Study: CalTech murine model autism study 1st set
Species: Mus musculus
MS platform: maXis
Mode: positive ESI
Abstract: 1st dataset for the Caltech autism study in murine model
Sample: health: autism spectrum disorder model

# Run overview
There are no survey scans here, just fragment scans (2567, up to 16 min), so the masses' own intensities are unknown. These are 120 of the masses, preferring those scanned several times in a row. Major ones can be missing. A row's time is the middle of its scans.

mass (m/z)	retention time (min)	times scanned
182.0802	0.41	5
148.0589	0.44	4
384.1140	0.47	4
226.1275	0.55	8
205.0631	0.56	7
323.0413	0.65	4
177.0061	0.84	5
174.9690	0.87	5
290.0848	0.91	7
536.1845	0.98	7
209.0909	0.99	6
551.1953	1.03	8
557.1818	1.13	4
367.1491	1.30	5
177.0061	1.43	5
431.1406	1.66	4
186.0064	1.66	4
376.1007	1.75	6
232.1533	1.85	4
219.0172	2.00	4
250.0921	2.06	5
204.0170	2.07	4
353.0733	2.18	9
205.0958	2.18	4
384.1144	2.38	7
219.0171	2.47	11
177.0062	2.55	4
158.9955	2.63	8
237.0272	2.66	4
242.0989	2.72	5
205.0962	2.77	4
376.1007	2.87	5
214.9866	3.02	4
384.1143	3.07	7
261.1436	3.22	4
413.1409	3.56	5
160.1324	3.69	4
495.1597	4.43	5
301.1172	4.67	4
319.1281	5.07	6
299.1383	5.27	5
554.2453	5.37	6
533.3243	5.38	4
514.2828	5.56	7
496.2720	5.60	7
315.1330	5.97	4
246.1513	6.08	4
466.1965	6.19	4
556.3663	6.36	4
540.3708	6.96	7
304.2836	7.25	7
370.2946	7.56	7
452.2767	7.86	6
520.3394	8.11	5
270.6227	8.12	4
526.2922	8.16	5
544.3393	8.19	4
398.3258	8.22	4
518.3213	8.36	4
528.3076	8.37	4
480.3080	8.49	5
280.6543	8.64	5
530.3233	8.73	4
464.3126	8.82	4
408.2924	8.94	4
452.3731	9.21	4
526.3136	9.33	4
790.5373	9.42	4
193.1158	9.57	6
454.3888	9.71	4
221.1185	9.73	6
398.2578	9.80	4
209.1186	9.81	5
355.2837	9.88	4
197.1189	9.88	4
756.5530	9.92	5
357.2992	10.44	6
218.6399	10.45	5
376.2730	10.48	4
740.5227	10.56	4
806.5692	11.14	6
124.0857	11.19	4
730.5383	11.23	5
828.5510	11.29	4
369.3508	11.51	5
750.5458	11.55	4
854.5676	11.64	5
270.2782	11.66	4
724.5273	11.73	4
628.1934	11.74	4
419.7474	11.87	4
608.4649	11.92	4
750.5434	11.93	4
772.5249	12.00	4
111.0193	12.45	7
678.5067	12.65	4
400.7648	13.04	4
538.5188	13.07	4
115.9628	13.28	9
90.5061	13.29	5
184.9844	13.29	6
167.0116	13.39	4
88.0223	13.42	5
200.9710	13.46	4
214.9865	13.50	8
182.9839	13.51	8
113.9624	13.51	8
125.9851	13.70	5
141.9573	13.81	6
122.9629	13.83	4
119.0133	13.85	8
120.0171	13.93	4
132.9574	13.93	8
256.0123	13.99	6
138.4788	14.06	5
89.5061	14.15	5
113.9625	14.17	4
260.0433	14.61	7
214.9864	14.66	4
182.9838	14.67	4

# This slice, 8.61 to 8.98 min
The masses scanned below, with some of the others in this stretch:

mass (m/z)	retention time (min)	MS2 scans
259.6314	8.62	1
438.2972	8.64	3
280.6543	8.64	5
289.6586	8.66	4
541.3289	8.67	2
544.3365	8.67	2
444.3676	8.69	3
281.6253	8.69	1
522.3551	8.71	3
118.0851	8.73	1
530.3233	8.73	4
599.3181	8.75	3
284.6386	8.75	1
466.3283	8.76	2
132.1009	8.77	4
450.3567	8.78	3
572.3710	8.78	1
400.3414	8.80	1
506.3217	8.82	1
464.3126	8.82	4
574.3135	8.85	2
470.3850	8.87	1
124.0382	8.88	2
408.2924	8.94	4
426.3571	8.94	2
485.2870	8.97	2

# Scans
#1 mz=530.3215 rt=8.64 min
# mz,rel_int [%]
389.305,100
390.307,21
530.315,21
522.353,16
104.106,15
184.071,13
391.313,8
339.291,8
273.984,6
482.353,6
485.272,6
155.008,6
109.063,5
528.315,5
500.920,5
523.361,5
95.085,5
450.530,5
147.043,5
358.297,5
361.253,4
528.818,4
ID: Ion formula probably C27H49NO7P+. Estimated probability 0.86. Likely class: Glycerophospholipids.
Annotated peaks: 95.085: C7H11+; 104.106: C5H14NO+; 147.043: C9H7O2+; 155.008: C3H8O5P+; 184.071: C5H15NO4P+; 389.305: C25H41O3+; 530.315: C27H49NO7P+ (precursor)

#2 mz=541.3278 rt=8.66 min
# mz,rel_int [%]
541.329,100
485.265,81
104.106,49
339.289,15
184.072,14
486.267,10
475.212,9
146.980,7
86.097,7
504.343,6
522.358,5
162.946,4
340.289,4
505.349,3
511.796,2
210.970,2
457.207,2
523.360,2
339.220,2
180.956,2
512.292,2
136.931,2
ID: Precursor loses C4H8 to 485.265. Fragments with one fitting formula: 104.106 C5H14NO+, 86.097 C5H12N+. Often a marker: 104.106 (choline); isomers are possible. No formula scored well. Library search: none.

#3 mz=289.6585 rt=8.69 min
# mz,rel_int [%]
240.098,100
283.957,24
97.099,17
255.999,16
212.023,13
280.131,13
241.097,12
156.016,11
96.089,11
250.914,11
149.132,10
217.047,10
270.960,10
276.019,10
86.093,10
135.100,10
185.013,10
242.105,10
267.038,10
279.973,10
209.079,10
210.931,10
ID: No formula scored well. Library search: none.

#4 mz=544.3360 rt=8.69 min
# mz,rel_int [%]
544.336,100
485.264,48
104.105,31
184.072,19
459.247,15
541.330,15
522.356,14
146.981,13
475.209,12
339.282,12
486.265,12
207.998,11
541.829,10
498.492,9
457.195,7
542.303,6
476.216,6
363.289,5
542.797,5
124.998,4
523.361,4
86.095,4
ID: A weak lead: LPC 18:1, C26H52NO7P, [M+Na]+. Estimated probability 0.64.
Annotated peaks: 86.095: C5H12N+; 104.105: C5H14NO+; 146.981: C2H5NaO4P+; 363.289: C23H39O3+; 459.247: C21H41NaO7P+ loss of C5H11N; 485.264: C23H43NaO7P+ loss of C3H9N; 544.336: C26H52NNaO7P+ (precursor)

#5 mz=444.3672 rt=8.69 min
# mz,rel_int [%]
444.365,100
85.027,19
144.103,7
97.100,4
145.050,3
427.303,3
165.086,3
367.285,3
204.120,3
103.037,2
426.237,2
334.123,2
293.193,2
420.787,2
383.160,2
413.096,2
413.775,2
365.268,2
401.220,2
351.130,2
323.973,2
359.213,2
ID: Ion formula probably C25H50NO5+.

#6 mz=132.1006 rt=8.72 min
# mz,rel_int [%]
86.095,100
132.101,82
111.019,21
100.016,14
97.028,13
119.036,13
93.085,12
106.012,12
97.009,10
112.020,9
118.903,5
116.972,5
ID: Ion C6H14NO2+, likely [M+H]+ of C6H13NO2; structure open. Estimated probability 0.95. Likely class: Carboxylic acids and derivatives.
Annotated peaks: 86.095: C5H12N+ loss of CH2O2; 132.101: C6H14NO2+ (precursor)
Chance of each structure for C6H13NO2 [M+H]+: Leucine, CC(C)CC(N)C(=O)O 0.24; Isoleucine, CCC(C)C(N)C(=O)O 0.10; none of these 0.66

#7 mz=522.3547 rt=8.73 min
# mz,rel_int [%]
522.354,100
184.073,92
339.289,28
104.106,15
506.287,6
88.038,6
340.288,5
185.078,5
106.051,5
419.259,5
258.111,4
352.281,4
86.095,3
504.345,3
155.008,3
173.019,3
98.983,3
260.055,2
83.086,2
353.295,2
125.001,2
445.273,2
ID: Comes out with scan 4, and the two masses fit one molecule, C26H52NO7P, as [M+Na]+ there and [M+H]+ here. lysophosphatidylcholine; LPC 18:1; C26H52NO7P; [M+H]+.
Annotated peaks: 88.038: C3H6NO2+; 104.106: C5H14NO+; 184.073: C5H15NO4P+; 352.281: C21H38NO3+; 522.354: C26H53NO7P+ (precursor)

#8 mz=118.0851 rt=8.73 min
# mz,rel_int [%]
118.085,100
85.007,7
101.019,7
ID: Ion formula probably C5H12NO2+. A better scan would help confirm this.

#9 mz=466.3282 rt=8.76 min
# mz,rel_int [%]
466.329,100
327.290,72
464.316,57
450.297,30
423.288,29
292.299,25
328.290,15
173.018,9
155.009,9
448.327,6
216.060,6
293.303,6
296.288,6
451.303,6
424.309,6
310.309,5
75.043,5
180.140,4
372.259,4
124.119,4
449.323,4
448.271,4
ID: Ion formula probably C23H49NO6P+. A better scan would help confirm this.

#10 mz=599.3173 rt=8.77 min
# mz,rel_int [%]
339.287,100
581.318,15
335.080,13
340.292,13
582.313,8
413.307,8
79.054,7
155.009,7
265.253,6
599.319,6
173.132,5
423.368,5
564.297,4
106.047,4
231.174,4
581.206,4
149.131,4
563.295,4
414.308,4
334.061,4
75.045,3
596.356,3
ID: Likely the lipid LPI 18:1 (C27H51O12P, [M+H]+). Estimated probability 0.74.
Annotated peaks: 79.054: C6H7+; 149.131: C11H17+; 155.009: C3H8O5P+; 173.132: C13H17+; 231.174: C16H23O+; 339.287: C21H39O3+; 599.319: C27H52O12P+ (precursor)

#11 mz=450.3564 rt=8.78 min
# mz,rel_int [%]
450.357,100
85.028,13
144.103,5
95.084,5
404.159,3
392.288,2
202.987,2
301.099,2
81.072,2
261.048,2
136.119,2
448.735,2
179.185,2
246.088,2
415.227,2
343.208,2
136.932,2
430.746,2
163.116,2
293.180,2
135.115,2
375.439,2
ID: Ion formula probably C27H48NO4+.

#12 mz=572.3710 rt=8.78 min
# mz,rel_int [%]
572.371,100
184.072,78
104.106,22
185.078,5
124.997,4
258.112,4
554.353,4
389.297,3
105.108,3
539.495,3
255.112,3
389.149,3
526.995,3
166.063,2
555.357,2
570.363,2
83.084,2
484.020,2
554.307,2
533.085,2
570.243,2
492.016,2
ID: LPC 22:4, C30H54NO7P, [M+H]+; lysophosphatidylcholine by its class-specific fragments.
Annotated peaks: 104.106: C5H14NO+; 184.072: C5H15NO4P+; 258.112: C15H16NO3+

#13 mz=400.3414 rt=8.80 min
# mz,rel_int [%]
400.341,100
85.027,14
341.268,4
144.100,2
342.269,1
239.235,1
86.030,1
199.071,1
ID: Lipid: CAR 16:0 (C23H45NO4, [M+H]+).
Annotated peaks: 85.027: C4H5O2+; 144.100: C7H14NO2+; 239.235: C16H31O+; 341.268: C20H37O4+ loss of C3H9N; 400.341: C23H46NO4+ (precursor)

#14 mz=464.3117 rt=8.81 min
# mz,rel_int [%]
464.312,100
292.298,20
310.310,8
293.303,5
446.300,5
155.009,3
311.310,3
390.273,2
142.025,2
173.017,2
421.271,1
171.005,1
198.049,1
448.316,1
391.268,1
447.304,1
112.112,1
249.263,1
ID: Tentative: LPE O-18:2 (C23H46NO6P, [M+H]+).
Annotated peaks: 155.009: C3H8O5P+; 292.298: C20H38N+; 310.310: C20H40NO+; 390.273: C20H41NO4P+ loss of C3H6O2; 446.300: C23H45NO5P+ loss of H2O; 464.312: C23H47NO6P+ (precursor)

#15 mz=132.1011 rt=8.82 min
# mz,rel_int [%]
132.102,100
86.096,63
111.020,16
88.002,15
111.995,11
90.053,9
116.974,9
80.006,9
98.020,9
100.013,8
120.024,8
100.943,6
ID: The ion is C6H14NO2+. A better scan would help confirm this.

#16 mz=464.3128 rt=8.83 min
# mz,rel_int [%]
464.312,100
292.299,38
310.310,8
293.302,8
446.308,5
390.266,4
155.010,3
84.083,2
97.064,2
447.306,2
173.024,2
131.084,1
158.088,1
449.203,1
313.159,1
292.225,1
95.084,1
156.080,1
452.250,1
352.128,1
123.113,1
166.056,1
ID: Ion C23H47NO6P+, likely [M+H]+ of C23H46NO6P; structure open. Estimated probability 0.90. Likely class: Glycerophospholipids.
Annotated peaks: 97.064: C6H9O+; 155.010: C3H8O5P+; 292.299: C20H38N+; 310.310: C20H40NO+; 464.312: C23H47NO6P+ (precursor)
Chance of each structure for C23H46NO6P [M+H]+: CCCCCC=CCC=CCCCCCCCCNCCOP(=O)(O)OCC(O)CO (in silico) 0.14; none of these 0.86

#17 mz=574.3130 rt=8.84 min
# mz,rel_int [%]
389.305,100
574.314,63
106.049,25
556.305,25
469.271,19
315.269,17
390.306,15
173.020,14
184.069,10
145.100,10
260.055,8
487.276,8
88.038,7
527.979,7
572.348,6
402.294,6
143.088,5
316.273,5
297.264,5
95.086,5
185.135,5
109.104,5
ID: A weak lead: LPS 22:4, C28H48NO9P, [M+H]+. Estimated probability 0.53.
Annotated peaks: 88.038: C3H6NO2+; 95.086: C7H11+; 106.049: C3H8NO3+; 145.100: C11H13+; 173.020: C3H10O6P+; 260.055: C13H10NO5+; 469.271: C25H42O6P+; 487.276: C25H44O7P+ loss of C3H5NO2; 574.314: C28H49NO9P+ (precursor)

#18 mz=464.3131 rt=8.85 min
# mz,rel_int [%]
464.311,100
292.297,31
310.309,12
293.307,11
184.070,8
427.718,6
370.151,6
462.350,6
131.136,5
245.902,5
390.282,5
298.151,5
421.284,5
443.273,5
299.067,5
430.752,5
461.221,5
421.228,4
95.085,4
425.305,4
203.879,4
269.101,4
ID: The ion is C23H47NO6P+. A better scan would help confirm this.

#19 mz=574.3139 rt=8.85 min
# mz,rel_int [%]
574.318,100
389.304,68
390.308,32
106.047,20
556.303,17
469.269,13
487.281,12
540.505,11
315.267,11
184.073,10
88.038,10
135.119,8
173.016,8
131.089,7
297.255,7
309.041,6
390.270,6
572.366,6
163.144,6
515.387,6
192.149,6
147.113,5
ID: Precursor loses H2O to 556.303. Fragments with one fitting formula: 88.038 C3H6NO2+. Candidate ion formulas, none certain: C27H48N3O8S+, score 0.27. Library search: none.

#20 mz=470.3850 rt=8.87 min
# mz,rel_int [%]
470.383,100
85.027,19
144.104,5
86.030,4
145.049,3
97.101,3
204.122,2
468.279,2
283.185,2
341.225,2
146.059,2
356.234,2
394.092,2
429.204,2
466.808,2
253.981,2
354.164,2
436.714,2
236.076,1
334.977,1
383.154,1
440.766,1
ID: Fragments with one fitting formula: 97.101 C7H13+. Candidate ion formulas, none certain: C27H52NO5+, score 0.15. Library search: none.

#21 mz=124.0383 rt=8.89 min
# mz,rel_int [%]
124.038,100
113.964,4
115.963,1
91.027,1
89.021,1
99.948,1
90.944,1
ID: Ion formula probably C6H6NO2+. A better scan would help confirm this.

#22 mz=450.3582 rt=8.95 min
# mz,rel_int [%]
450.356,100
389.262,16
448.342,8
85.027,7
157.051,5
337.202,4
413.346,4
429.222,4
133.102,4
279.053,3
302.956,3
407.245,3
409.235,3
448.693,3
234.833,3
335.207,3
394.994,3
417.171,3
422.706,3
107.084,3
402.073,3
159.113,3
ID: Ion formula probably C27H48NO4+. A better scan would help confirm this.

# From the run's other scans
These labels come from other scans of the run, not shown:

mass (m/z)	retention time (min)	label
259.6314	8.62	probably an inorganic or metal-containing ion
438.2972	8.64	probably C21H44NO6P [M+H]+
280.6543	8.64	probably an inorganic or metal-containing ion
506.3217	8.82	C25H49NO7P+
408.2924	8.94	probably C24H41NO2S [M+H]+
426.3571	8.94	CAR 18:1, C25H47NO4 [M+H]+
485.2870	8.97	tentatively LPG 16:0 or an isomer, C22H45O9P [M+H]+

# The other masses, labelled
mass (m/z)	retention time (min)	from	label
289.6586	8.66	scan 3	unknown
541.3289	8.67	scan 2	unknown
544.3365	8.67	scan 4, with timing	probably [M+Na]+ of the molecule that gives 522.3551 (LPC 18:1)
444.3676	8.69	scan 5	tentatively C25H50NO5+
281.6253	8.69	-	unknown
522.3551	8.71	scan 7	LPC 18:1, C26H52NO7P [M+H]+
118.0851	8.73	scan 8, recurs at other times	tentatively C5H12NO2+ (perhaps background, or a peak's tail)
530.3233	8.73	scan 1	tentatively C27H49NO7P+
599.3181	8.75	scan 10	likely LPI 18:1, C27H51O12P [M+H]+
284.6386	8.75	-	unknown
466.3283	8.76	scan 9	tentatively C23H49NO6P+
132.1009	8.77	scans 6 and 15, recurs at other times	probably C6H13NO2 [M+H]+ (perhaps background, or a peak's tail)
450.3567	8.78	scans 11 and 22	tentatively C27H48NO4+
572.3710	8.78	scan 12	LPC 22:4, C30H54NO7P [M+H]+
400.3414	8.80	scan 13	CAR 16:0, C23H45NO4 [M+H]+
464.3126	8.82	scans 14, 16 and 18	tentatively LPE O-18:2 or an isomer, C23H46NO6P [M+H]+
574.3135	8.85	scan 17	tentatively LPS 22:4, C28H48NO9P [M+H]+
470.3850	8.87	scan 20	unknown
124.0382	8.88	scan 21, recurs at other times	tentatively C6H6NO2+ (perhaps background, or a peak's tail)

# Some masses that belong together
- At 8.71 min, 2 masses probably come from one molecule, LPC 18:1 (C26H52NO7P): 522.3551 [M+H]+ and 544.3365 [M+Na]+.